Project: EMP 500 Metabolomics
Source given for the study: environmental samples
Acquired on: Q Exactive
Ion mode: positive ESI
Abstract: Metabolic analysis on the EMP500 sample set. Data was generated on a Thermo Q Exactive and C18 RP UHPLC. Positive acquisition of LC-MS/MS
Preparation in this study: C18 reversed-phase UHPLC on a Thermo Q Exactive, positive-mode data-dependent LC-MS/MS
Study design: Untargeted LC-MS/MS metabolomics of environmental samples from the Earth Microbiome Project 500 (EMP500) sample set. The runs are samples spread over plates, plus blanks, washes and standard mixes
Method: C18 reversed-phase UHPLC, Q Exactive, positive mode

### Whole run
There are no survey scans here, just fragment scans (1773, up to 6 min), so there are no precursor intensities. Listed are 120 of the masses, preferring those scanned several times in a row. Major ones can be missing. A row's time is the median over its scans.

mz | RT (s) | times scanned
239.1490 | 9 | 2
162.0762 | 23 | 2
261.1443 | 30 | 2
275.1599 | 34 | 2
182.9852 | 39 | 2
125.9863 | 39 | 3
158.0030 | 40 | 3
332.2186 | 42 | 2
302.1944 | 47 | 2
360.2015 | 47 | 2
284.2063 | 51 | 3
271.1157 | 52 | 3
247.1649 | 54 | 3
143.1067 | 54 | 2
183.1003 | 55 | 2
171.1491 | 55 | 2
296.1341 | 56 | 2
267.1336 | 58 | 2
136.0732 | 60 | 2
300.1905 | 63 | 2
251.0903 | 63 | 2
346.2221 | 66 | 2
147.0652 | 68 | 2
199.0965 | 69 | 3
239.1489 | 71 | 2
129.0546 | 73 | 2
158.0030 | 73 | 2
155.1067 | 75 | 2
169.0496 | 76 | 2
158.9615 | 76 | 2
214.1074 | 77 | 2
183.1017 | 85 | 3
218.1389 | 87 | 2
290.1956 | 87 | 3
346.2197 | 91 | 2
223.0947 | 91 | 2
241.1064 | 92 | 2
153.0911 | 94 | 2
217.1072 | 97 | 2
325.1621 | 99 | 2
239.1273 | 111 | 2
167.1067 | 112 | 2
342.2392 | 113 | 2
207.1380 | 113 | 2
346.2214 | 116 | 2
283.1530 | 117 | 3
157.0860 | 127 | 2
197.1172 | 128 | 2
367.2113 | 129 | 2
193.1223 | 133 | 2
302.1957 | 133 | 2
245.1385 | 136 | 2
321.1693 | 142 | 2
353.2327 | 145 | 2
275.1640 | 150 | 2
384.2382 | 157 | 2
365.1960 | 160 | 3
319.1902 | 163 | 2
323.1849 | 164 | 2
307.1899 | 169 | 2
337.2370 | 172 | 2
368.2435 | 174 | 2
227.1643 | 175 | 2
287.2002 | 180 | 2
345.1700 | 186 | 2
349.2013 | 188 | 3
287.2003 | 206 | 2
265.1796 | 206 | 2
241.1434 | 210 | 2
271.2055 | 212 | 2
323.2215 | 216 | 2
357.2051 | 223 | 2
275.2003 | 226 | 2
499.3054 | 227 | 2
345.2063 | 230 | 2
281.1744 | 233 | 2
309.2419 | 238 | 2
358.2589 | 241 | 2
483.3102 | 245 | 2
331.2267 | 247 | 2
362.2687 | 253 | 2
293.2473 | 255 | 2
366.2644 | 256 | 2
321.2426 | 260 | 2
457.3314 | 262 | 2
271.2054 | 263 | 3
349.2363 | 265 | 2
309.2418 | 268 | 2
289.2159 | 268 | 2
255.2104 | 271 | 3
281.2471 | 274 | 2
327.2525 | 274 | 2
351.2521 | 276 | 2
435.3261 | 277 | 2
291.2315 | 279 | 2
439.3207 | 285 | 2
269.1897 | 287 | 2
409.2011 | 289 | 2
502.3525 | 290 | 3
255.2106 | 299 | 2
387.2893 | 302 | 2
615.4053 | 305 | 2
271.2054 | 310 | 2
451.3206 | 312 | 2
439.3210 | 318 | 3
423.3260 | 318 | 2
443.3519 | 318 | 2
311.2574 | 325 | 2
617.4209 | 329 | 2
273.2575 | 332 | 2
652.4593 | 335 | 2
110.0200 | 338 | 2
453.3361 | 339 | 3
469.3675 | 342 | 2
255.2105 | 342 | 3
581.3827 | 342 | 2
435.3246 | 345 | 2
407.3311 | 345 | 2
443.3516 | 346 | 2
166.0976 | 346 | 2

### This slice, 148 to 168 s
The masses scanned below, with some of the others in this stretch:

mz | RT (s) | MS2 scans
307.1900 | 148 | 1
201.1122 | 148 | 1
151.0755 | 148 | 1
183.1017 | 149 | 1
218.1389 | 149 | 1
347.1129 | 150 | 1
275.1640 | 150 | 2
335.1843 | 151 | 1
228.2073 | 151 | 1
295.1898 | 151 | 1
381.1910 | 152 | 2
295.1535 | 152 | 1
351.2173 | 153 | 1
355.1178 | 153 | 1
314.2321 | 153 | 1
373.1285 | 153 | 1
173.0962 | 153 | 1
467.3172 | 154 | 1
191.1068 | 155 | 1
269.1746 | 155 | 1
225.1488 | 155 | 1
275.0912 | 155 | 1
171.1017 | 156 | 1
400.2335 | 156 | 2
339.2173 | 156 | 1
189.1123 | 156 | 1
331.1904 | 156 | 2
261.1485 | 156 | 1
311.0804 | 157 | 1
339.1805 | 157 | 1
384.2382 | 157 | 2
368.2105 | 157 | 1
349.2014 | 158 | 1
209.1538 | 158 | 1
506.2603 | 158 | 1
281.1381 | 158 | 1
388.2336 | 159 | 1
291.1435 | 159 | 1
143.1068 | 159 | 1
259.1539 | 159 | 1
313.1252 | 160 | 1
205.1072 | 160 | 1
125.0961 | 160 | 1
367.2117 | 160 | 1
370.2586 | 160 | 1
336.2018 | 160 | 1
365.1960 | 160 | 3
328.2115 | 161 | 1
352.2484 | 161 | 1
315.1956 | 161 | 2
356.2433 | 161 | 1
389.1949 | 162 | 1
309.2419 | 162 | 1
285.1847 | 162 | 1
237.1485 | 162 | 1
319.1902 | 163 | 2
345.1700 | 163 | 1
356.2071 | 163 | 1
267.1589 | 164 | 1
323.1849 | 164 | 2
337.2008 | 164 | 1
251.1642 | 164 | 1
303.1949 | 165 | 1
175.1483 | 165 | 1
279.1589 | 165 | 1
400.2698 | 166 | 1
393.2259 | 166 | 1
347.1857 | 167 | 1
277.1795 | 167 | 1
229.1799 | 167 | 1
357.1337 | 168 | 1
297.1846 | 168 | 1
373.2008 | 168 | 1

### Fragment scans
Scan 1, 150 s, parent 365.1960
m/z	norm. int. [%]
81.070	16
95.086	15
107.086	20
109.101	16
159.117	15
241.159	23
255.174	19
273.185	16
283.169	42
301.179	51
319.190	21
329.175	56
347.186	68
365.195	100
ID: Precursor ion composition C20H29O6+; no structure assigned.
Peaks: 81.070 C6H9+; 95.086 C7H11+; 107.086 C8H11+; 109.101 C8H13+; 241.159 C17H21O+; 255.174 C18H23O+; 273.185 C18H25O2+ (C2H4O4 lost); 283.169 C19H23O2+; 301.179 C19H25O3+ (CH2O2 + H2O lost); 319.190 C19H27O4+ (CH2O2 lost); 329.175 C20H25O4+ (2 H2O lost); 347.186 C20H27O5+ (H2O lost); 365.195 C20H29O6+ precursor

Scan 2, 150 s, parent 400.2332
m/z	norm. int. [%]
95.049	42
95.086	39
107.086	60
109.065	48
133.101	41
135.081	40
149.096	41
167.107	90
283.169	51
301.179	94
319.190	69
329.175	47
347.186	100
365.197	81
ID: C20H34NO7+; most likely C20H30O7 as [M+NH4]+. No structure assigned. Confidence 0.96.
Peaks: 95.049 C6H7O+; 95.086 C7H11+; 107.086 C8H11+; 109.065 C7H9O+; 135.081 C9H11O+; 167.107 C10H15O2+; 283.169 C19H23O2+; 301.179 C19H25O3+; 319.190 C19H27O4+; 329.175 C20H25O4+; 347.186 C20H27O5+ (2 H2O + NH3 lost); 365.197 C20H29O6+ (H2O + NH3 lost)

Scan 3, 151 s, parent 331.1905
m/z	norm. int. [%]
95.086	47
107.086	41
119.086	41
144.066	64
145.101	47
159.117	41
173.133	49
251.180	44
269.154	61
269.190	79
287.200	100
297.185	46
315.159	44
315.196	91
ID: The ion is C20H27O4+. Confidence 0.99.
Peaks: 95.086 C7H11+; 107.086 C8H11+; 119.086 C9H11+; 251.180 C19H23+ (CH4O4 lost); 269.154 C18H21O2+ (C2H6O2 lost); 269.190 C19H25O+ (CH2O3 lost); 287.200 C19H27O2+ (CO2 lost); 315.159 C19H23O4+ (CH4 lost)

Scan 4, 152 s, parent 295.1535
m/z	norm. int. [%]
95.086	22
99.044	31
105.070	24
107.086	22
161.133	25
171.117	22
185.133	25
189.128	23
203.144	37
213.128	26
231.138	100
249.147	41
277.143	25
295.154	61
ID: C16H23O5+; most likely C16H22O5 as [M+H]+. No structure assigned. A better scan would help confirm this. Confidence 0.89.
Peaks: 95.086 C7H11+; 99.044 C5H7O2+; 105.070 C8H9+; 107.086 C8H11+; 161.133 C12H17+; 171.117 C13H15+; 185.133 C14H17+; 189.128 C13H17O+; 203.144 C14H19O+ (C2H4O4 lost); 213.128 C15H17O+; 231.138 C15H19O2+ (CH2O2 + H2O lost); 277.143 C16H21O4+ (H2O lost); 295.154 C16H23O5+ precursor

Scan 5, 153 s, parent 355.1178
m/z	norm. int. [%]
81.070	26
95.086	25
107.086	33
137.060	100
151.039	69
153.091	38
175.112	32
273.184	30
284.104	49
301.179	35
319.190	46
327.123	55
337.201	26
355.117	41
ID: Tentative composition C20H19O6+. Confidence 0.87.
Peaks: 81.070 C6H9+; 95.086 C7H11+; 107.086 C8H11+; 137.060 C8H9O2+; 151.039 C8H7O3+; 153.091 C9H13O2+; 175.112 C12H15O+; 284.104 C17H16O4+•; 327.123 C19H19O5+ (CO lost); 355.117 C20H19O6+ precursor

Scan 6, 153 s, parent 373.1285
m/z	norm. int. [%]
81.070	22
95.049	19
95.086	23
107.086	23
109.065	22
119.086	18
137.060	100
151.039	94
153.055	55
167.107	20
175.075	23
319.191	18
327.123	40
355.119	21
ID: Tentative composition C20H21O7+. Confidence 0.62.
Peaks: 81.070 C6H9+; 95.049 C6H7O+; 95.086 C7H11+; 107.086 C8H11+; 109.065 C7H9O+; 119.086 C9H11+; 137.060 C8H9O2+; 151.039 C8H7O3+; 153.055 C8H9O3+; 167.107 C10H15O2+; 175.075 C11H11O2+; 327.123 C19H19O5+ (CH2O2 lost); 355.119 C20H19O6+ (H2O lost)

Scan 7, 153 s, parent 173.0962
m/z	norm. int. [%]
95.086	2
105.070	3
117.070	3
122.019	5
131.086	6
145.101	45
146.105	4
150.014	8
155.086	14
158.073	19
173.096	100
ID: The ion is C12H13O+. Confidence 0.99.
Peaks: 105.070 C8H9+ (C4H4O lost); 117.070 C9H9+ (C3H4O lost); 155.086 C12H11+ (H2O lost); 158.073 C11H10O+•; 173.096 C12H13O+ precursor

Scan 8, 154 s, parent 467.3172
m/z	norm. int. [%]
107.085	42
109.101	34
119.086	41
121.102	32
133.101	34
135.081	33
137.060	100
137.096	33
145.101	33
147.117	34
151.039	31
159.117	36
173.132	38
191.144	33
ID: Tentative composition C30H43O4+. Confidence 0.57.
Peaks: 107.085 C8H11+; 109.101 C8H13+; 119.086 C9H11+; 135.081 C9H11O+; 137.060 C8H9O2+; 137.096 C9H13O+; 151.039 C8H7O3+; 191.144 C13H19O+

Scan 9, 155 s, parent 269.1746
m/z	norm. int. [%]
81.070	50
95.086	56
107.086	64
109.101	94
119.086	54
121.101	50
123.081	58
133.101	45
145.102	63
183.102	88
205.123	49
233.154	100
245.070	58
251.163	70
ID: The ion is C15H25O4+. Another ion of the same compound would help confirm this. Confidence 0.98.
Peaks: 81.070 C6H9+; 95.086 C7H11+; 107.086 C8H11+; 109.101 C8H13+; 119.086 C9H11+; 123.081 C8H11O+; 183.102 C10H15O3+ (C5H10O lost); 205.123 C13H17O2+; 233.154 C15H21O2+ (2 H2O lost)

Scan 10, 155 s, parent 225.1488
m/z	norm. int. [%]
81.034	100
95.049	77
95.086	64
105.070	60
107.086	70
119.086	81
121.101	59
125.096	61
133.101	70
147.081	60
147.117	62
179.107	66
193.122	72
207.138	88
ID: C13H21O3+; most likely C13H20O3 as [M+H]+. No structure assigned. Confidence 0.79.
Ranked candidates for C13H20O3 [M+H]+: methyl 8-(furan-2-yl)octanoate, COC(=O)CCCCCCCc1ccco1 17%; none of these 83%
Peaks: 81.034 C5H5O+; 95.049 C6H7O+; 95.086 C7H11+; 105.070 C8H9+; 107.086 C8H11+; 119.086 C9H11+; 125.096 C8H13O+; 147.081 C10H11O+; 179.107 C11H15O2+ (C2H6O lost); 193.122 C12H17O2+ (CH4O lost); 207.138 C13H19O2+ (H2O lost)

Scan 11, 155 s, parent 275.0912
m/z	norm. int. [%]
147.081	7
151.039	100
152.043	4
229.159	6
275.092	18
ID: C15H15O5+; most likely C15H14O5 as [M+H]+. No structure assigned. Confidence 0.94.
Peaks: 147.081 C10H11O+; 151.039 C8H7O3+; 275.092 C15H15O5+ precursor

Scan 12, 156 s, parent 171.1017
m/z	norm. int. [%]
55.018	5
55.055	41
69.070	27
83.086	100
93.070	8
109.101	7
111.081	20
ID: Level 3: related to the [M+H-H2O]+ ion of Suberic acid, O=C(O)CCCCCCC(=O)O, with +CH2 (+14.0157 Da). That gives C9H15O3+. Most simply one more CH2 (methylated form or homolog), position undetermined.
Peaks: 55.018 C3H3O+; 55.055 C4H7+; 69.070 C5H9+; 83.086 C6H11+ (C3H4O3 lost); 93.070 C7H9+ (C2H6O3 lost); 109.101 C8H13+ (CH2O3 lost); 111.081 C7H11O+ (C2H4O2 lost)

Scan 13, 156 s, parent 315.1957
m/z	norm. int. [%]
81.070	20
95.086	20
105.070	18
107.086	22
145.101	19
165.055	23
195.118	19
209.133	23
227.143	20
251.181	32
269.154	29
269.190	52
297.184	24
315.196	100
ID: The ion is C20H27O3+. Confidence 1.00.
Peaks: 81.070 C6H9+; 95.086 C7H11+; 105.070 C8H9+; 107.086 C8H11+; 165.055 C9H9O3+; 195.118 C15H15+; 209.133 C16H17+; 227.143 C16H19O+ (C4H8O2 lost); 251.181 C19H23+ (CH2O2 + H2O lost); 269.154 C18H21O2+ (C2H6O lost); 269.190 C19H25O+ (CH2O2 lost); 297.184 C20H25O2+ (H2O lost); 315.196 C20H27O3+ precursor

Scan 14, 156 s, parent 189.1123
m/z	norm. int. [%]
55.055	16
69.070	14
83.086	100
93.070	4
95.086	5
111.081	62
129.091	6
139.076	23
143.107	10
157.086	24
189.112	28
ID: Tentatively Suberic acid monomethyl ester, COC(=O)CCCCCCC(=O)O (C9H16O4, [M+H]+). Confidence 0.57.
Ranked candidates for C9H16O4 [M+H]+: Suberic acid monomethyl ester, COC(=O)CCCCCCC(=O)O 57%; Azelaic acid, O=C(O)CCCCCCCC(=O)O 10%; none of these 33%
Peaks: 55.055 C4H7+; 69.070 C5H9+; 83.086 C6H11+; 93.070 C7H9+; 95.086 C7H11+ (C2H6O4 lost); 111.081 C7H11O+ (C2H6O3 lost); 129.091 C7H13O2+ (C2H4O2 lost); 139.076 C8H11O2+; 143.107 C8H15O2+ (CH2O2 lost); 157.086 C8H13O3+ (CH4O lost); 189.112 C9H17O4+ precursor

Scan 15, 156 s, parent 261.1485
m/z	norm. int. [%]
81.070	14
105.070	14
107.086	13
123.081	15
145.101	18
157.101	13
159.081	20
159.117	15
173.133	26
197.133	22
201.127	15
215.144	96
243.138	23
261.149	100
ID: The ion is C16H21O3+. Confidence 1.00.
Peaks: 81.070 C6H9+; 105.070 C8H9+; 107.086 C8H11+; 123.081 C8H11O+; 157.101 C12H13+; 159.081 C11H11O+; 197.133 C15H17+ (CH2O2 + H2O lost); 201.127 C14H17O+ (C2H4O2 lost); 215.144 C15H19O+ (CH2O2 lost); 243.138 C16H19O2+ (H2O lost); 261.149 C16H21O3+ precursor

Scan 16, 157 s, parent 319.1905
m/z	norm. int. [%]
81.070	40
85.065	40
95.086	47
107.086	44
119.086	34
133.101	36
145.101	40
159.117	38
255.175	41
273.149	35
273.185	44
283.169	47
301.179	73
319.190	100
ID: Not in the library, but it fragments like 3,8,12,16-tetramethyl-7,18-dioxatricyclo[13.3.0.06,8]octadeca-2,11,15-trien-17-one (CC1=CCCC2(C)OC2CCC(C)=CC2OC(=O)C(C)=C2CC1) offset by +1.9793 = +O -CH2. So [M+H]+ of C19H26O4. The formula is firmer than the structure.
Peaks: 81.070 C6H9+; 85.065 C5H9O+; 95.086 C7H11+; 107.086 C8H11+; 119.086 C9H11+; 255.175 C18H23O+ (CH2O2 + H2O lost); 273.185 C18H25O2+ (CH2O2 lost); 283.169 C19H23O2+ (2 H2O lost); 301.179 C19H25O3+ (H2O lost); 319.190 C19H27O4+ precursor

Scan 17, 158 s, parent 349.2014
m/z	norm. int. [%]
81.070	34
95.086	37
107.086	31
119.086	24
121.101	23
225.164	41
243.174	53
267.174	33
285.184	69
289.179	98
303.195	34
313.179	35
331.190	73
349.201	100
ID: The ion is C20H29O5+. Confidence 1.00.
Peaks: 81.070 C6H9+; 95.086 C7H11+; 107.086 C8H11+; 119.086 C9H11+; 225.164 C17H21+; 243.174 C17H23O+; 267.174 C19H23O+; 285.184 C19H25O2+ (CH2O2 + H2O lost); 289.179 C18H25O3+ (C2H4O2 lost); 303.195 C19H27O3+ (CH2O2 lost); 313.179 C20H25O3+ (2 H2O lost); 331.190 C20H27O4+ (H2O lost); 349.201 C20H29O5+ precursor

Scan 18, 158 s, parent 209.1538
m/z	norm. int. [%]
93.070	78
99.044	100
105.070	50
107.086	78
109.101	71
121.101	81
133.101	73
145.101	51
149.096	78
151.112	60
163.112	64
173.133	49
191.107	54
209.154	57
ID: The ion is C13H21O2+. Confidence 1.00.
Peaks: 93.070 C7H9+; 99.044 C5H7O2+; 105.070 C8H9+; 107.086 C8H11+; 109.101 C8H13+; 151.112 C10H15O+ (C3H6O lost); 163.112 C11H15O+ (C2H6O lost); 209.154 C13H21O2+ precursor

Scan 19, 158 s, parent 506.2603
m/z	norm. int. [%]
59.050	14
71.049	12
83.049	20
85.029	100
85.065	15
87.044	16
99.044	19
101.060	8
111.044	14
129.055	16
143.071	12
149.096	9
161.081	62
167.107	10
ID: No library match. Candidate ion formulas, none certain: C23H40NO11+, score 0.79; C24H44NO6S2+, score 0.09. If right, neutral C23H36O11, [M+NH4]+. Assuming C23H40NO11+: fragments: 167.107 C10H15O2+, 161.081 C7H13O4+, 143.071 C7H11O3+, 129.055 C6H9O3+, 111.044 C6H7O2+, 101.060 C5H9O2+, 99.044 C5H7O2+, 87.044 C4H7O2+, 85.065 C5H9O+, 85.029 C4H5O2+, 83.049 C5H7O+, 71.049 C4H7O+, 59.050 C3H7O+.

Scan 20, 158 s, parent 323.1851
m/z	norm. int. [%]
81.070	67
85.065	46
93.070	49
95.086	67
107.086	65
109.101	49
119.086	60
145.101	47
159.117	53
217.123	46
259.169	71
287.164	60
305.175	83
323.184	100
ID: C18H27O5+; most likely C18H26O5 as [M+H]+. No structure assigned. Confidence 0.88.
Peaks: 81.070 C6H9+; 85.065 C5H9O+; 93.070 C7H9+; 95.086 C7H11+; 107.086 C8H11+; 109.101 C8H13+; 119.086 C9H11+; 217.123 C14H17O2+; 259.169 C17H23O2+ (CH2O2 + H2O lost); 287.164 C18H23O3+ (2 H2O lost); 305.175 C18H25O4+ (H2O lost); 323.184 C18H27O5+ precursor

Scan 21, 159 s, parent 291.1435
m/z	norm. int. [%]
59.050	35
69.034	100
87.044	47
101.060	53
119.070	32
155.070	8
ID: Tentatively COC(=O)CC(C)OC(=O)CC(C)OC(=O)CC(C)O (C13H22O7, [M+H]+). Confidence 0.54. Class: Carboxylic acids and derivatives.
Ranked candidates for C13H22O7 [M+H]+: COC(=O)CC(C)OC(=O)CC(C)OC(=O)CC(C)O 54%; 3-[3-(4-hydroxybutanoyloxy)pentanoyloxy]butanoic acid, CCC(CC(=O)OC(C)CC(=O)O)OC(=O)CCCO 4%; none of these 42%
Peaks: 59.050 C3H7O+; 69.034 C4H5O+; 87.044 C4H7O2+; 101.060 C5H9O2+; 119.070 C5H11O3+; 155.070 C8H11O3+

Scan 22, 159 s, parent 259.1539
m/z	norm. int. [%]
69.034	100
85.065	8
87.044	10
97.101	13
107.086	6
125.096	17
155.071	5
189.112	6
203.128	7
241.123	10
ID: Tentative composition C13H23O5+. Confidence 0.80.
Ranked candidates for C13H22O5 [M+H]+: 8-acetyl homononactic acid, CCC(CC1CCC(C(C)C(=O)O)O1)OC(C)=O 14%; C=C(C)C(=O)OCC(CO)(CO)C(C)CCC=O 4%; none of these 82%
Peaks: 69.034 C4H5O+; 85.065 C5H9O+; 87.044 C4H7O2+; 97.101 C7H13+; 107.086 C8H11+; 125.096 C8H13O+; 155.071 C8H11O3+; 189.112 C9H17O4+ (C4H6O lost); 203.128 C10H19O4+ (C3H4O lost)

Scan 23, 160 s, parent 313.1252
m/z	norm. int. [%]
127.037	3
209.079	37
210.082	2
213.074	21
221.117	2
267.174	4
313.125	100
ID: Comes out with scan 21, and the two masses fit one molecule, C13H22O7, as [M+H]+ there and [M+Na]+ here. Tentatively COC(=O)CC(C)OC(=O)CC(C)OC(=O)CC(C)O (C13H22O7, [M+Na]+). Confidence 0.57.
Ranked candidates for C13H22O7 [M+Na]+: COC(=O)CC(C)OC(=O)CC(C)OC(=O)CC(C)O 57%; none of these 43%
Peaks: 127.037 C4H8NaO3+; 209.079 C9H14NaO4+; 213.074 C8H14NaO5+; 221.117 C13H17O3+; 313.125 C13H22NaO7+ precursor

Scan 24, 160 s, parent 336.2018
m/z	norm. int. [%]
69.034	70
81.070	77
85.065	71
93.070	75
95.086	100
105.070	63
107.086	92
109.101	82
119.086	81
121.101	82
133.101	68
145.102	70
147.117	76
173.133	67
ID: C15H30NO7+; most likely C15H26O7 as [M+NH4]+. No structure assigned. A better scan would help confirm this. Confidence 0.81.
Peaks: 69.034 C4H5O+; 81.070 C6H9+; 85.065 C5H9O+; 93.070 C7H9+; 95.086 C7H11+; 105.070 C8H9+; 107.086 C8H11+; 109.101 C8H13+; 119.086 C9H11+

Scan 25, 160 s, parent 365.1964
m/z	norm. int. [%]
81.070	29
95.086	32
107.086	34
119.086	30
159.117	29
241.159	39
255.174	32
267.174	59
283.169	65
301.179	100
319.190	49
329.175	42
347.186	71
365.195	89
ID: Appears at about the same time as scan 2, and the two masses fit one molecule, C20H30O7, as [M+NH4]+ there and [M+H-H2O]+ here. That would make the ion C20H29O6+.
Peaks: 81.070 C6H9+; 95.086 C7H11+; 107.086 C8H11+; 119.086 C9H11+; 241.159 C17H21O+; 255.174 C18H23O+; 267.174 C19H23O+; 283.169 C19H23O2+; 301.179 C19H25O3+ (CH2O2 + H2O lost); 319.190 C19H27O4+ (CH2O2 lost); 329.175 C20H25O4+ (2 H2O lost); 347.186 C20H27O5+ (H2O lost); 365.195 C20H29O6+ precursor

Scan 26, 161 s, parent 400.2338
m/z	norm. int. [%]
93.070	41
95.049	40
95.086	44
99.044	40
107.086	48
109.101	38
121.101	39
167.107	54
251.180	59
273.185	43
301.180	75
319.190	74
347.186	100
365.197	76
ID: C20H34NO7+; most likely C20H30O7 as [M+NH4]+. No structure assigned. Confidence 0.96.
Peaks: 93.070 C7H9+; 95.049 C6H7O+; 95.086 C7H11+; 99.044 C5H7O2+; 107.086 C8H11+; 109.101 C8H13+; 167.107 C10H15O2+; 251.180 C19H23+; 273.185 C18H25O2+; 301.180 C19H25O3+; 319.190 C19H27O4+; 347.186 C20H27O5+ (2 H2O + NH3 lost); 365.197 C20H29O6+ (H2O + NH3 lost)

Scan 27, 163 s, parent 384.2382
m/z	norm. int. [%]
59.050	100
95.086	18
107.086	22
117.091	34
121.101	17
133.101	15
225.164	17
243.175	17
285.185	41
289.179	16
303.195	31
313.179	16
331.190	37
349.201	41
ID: C20H34NO6+; most likely C20H30O6 as [M+NH4]+. No structure assigned. Confidence 0.93.
Peaks: 59.050 C3H7O+; 95.086 C7H11+; 107.086 C8H11+; 117.091 C6H13O2+; 225.164 C17H21+; 243.175 C17H23O+; 285.185 C19H25O2+; 289.179 C18H25O3+; 303.195 C19H27O3+; 313.179 C20H25O3+; 331.190 C20H27O4+ (2 H2O + NH3 lost); 349.201 C20H29O5+ (H2O + NH3 lost)

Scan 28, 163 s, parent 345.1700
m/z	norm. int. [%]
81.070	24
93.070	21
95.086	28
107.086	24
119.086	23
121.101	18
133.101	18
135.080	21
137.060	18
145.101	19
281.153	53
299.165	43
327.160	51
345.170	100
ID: The ion is C20H25O5+. Confidence 1.00.
Peaks: 81.070 C6H9+; 93.070 C7H9+; 95.086 C7H11+; 107.086 C8H11+; 119.086 C9H11+; 135.080 C9H11O+; 137.060 C8H9O2+; 281.153 C19H21O2+ (CH2O2 + H2O lost); 299.165 C19H23O3+ (CH2O2 lost); 327.160 C20H23O4+ (H2O lost); 345.170 C20H25O5+ precursor

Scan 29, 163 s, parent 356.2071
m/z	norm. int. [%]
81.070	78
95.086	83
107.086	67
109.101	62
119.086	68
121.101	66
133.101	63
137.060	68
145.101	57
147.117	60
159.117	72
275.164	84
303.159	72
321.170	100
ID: Tentative composition C18H30NO6+. Another ion of the same compound would help confirm this. Confidence 0.77.
Peaks: 81.070 C6H9+; 95.086 C7H11+; 107.086 C8H11+; 109.101 C8H13+; 119.086 C9H11+; 137.060 C8H9O2+; 275.164 C17H23O3+; 303.159 C18H23O4+ (2 H2O + NH3 lost); 321.170 C18H25O5+ (H2O + NH3 lost)

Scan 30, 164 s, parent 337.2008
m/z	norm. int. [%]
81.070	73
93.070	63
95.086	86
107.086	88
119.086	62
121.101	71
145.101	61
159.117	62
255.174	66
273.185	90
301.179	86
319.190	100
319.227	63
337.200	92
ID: C19H29O5+; most likely C19H28O5 as [M+H]+. No structure assigned. Confidence 0.83.
Peaks: 81.070 C6H9+; 93.070 C7H9+; 95.086 C7H11+; 107.086 C8H11+; 119.086 C9H11+; 255.174 C18H23O+; 273.185 C18H25O2+ (CH2O2 + H2O lost); 301.179 C19H25O3+ (2 H2O lost); 319.190 C19H27O4+ (H2O lost); 337.200 C19H29O5+ precursor

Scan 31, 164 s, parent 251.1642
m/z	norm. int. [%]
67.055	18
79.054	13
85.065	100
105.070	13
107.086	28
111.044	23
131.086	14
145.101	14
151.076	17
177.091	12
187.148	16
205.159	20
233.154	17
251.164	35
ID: The ion is C15H23O3+. Confidence 1.00.
Peaks: 67.055 C5H7+; 79.054 C6H7+; 85.065 C5H9O+; 105.070 C8H9+; 107.086 C8H11+; 111.044 C6H7O2+; 151.076 C9H11O2+; 177.091 C11H13O2+ (C4H10O lost); 187.148 C14H19+ (CH2O2 + H2O lost); 205.159 C14H21O+ (CH2O2 lost); 233.154 C15H21O2+ (H2O lost); 251.164 C15H23O3+ precursor

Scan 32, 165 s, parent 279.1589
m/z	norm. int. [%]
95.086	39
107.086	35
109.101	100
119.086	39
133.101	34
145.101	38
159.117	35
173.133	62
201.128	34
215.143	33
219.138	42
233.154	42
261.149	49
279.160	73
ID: The ion is C16H23O4+. Confidence 1.00.
Peaks: 95.086 C7H11+; 107.086 C8H11+; 109.101 C8H13+; 119.086 C9H11+; 201.128 C14H17O+ (C2H6O3 lost); 215.143 C15H19O+ (CH2O2 + H2O lost); 219.138 C14H19O2+ (C2H4O2 lost); 233.154 C15H21O2+ (CH2O2 lost); 261.149 C16H21O3+ (H2O lost); 279.160 C16H23O4+ precursor

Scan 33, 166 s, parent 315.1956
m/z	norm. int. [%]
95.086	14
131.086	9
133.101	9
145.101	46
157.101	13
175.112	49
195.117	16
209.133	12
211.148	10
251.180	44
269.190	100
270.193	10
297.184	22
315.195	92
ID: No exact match. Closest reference: 7-hydroxy-1,4a-dimethyl-9-oxo-7-propan-2-yl-2,3,4,4b,5,6,10,10a-octahydrophenanthrene-1-carboxylic acid, CC(C)C1(O)C=C2C(=O)CC3C(C)(C(=O)O)CCCC3(C)C2CC1 ([M+H-H2O]+ 317.2111), shifted by -2.0157 (-H2). That gives C20H27O3+. The formula is firmer than the structure.
Peaks: 95.086 C7H11+; 157.101 C12H13+; 175.112 C12H15O+; 195.117 C15H15+; 209.133 C16H17+; 211.148 C16H19+; 251.180 C19H23+ (CH2O2 + H2O lost); 269.190 C19H25O+ (CH2O2 lost); 297.184 C20H25O2+ (H2O lost); 315.195 C20H27O3+ precursor

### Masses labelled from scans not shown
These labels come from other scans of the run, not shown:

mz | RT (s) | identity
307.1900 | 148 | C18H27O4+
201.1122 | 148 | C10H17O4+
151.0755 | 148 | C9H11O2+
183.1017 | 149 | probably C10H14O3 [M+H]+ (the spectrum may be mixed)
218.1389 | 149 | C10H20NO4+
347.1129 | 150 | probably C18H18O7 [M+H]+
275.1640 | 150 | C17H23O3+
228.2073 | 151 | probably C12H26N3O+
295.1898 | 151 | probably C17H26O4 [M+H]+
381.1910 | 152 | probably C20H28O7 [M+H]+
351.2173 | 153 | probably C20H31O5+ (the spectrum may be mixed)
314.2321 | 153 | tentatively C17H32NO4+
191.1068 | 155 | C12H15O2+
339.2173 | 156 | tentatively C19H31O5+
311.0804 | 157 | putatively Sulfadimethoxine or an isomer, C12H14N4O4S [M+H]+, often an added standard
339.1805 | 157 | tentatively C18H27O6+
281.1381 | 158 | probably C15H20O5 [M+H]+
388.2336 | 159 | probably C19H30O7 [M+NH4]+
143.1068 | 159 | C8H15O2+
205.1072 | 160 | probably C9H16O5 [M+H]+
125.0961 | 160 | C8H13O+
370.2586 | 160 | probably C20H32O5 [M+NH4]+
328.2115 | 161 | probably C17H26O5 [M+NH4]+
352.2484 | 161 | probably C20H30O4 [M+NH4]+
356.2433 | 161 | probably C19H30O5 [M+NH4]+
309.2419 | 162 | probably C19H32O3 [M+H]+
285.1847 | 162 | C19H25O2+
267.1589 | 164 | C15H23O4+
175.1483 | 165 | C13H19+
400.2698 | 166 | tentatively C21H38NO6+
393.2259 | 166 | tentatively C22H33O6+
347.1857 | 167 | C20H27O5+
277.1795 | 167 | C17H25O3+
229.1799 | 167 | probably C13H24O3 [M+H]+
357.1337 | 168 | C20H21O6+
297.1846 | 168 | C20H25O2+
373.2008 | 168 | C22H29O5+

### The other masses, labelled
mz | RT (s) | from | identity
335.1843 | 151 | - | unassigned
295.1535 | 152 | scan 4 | probably C16H22O5 [M+H]+
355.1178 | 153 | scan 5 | tentatively C20H19O6+
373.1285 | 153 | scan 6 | tentatively C20H21O7+
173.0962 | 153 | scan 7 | C12H13O+
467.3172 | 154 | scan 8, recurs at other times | tentatively C30H43O4+ (perhaps background, or a peak's tail)
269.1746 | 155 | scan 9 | probably C15H25O4+
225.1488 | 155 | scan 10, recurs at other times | probably C13H20O3 [M+H]+ (perhaps background, or a peak's tail)
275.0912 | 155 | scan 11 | probably C15H14O5 [M+H]+
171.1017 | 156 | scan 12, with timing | probably [M+H-H2O]+ of the molecule that gives 189.1123 (tentatively Suberic acid monomethyl ester)
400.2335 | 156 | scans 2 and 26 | probably C20H30O7 [M+NH4]+
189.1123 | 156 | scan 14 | tentatively Suberic acid monomethyl ester, C9H16O4 [M+H]+
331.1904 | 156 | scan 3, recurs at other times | C20H27O4+ (perhaps background, or a peak's tail)
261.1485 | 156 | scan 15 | C16H21O3+
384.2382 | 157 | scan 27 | probably C20H30O6 [M+NH4]+
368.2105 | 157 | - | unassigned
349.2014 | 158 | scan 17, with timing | probably [M+H-H2O]+ of the molecule that gives 384.2382 (C20H30O6)
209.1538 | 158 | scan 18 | C13H21O2+
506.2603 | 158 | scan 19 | unassigned
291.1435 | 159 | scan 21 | tentatively COC(=O)CC(C)OC(=O)CC(C)OC(=O)CC(C)O, C13H22O7 [M+H]+
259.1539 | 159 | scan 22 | tentatively C13H23O5+
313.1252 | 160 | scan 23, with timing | probably [M+Na]+ of the molecule that gives 291.1435 (tentatively COC(=O)CC(C)OC(=O)CC(C)OC(=O)CC(C)O)
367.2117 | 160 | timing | probably [M+H]+ of the molecule that gives 384.2382 (C20H30O6)
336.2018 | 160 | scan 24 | probably C15H26O7 [M+NH4]+
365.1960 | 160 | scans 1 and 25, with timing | probably [M+H-H2O]+ of the molecule that gives 400.2335 (C20H30O7)
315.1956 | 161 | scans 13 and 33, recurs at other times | C20H27O3+ (perhaps background, or a peak's tail)
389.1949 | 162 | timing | probably [M+Na]+ of the molecule that gives 384.2382 (C20H30O6)
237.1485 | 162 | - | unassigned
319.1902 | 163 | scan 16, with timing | probably [M+H-H2O]+ of the molecule that gives 337.2008 (C19H28O5)
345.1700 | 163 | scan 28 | C20H25O5+
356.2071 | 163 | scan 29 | tentatively C18H30NO6+
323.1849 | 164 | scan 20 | probably C18H26O5 [M+H]+
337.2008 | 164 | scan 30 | probably C19H28O5 [M+H]+
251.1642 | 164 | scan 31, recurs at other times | C15H23O3+ (perhaps background, or a peak's tail)
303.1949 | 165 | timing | probably [M+H-2H2O]+ of the molecule that gives 356.2433 (C19H30O5)
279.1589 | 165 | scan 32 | C16H23O4+

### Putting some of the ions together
- At 156 s, 2 masses probably come from one molecule, C20H30O7: 400.2335 [M+NH4]+ and 365.1960 [M+H-H2O]+.
- At 156 s, 2 masses probably come from one molecule, tentatively Suberic acid monomethyl ester (C9H16O4): 189.1123 [M+H]+ and 171.1017 [M+H-H2O]+.
- At 157 s, 4 masses probably come from one molecule, C20H30O6: 384.2382 [M+NH4]+, 367.2117 [M+H]+, 389.1949 [M+Na]+ and 349.2014 [M+H-H2O]+.
- At 159 s, 2 masses probably come from one molecule, tentatively COC(=O)CC(C)OC(=O)CC(C)OC(=O)CC(C)O (C13H22O7): 291.1435 [M+H]+ and 313.1252 [M+Na]+.
- At 161 s, 2 masses probably come from one molecule, C19H30O5: 356.2433 [M+NH4]+ and 303.1949 [M+H-2H2O]+.
- At 164 s, 2 masses probably come from one molecule, C19H28O5: 337.2008 [M+H]+ and 319.1902 [M+H-H2O]+.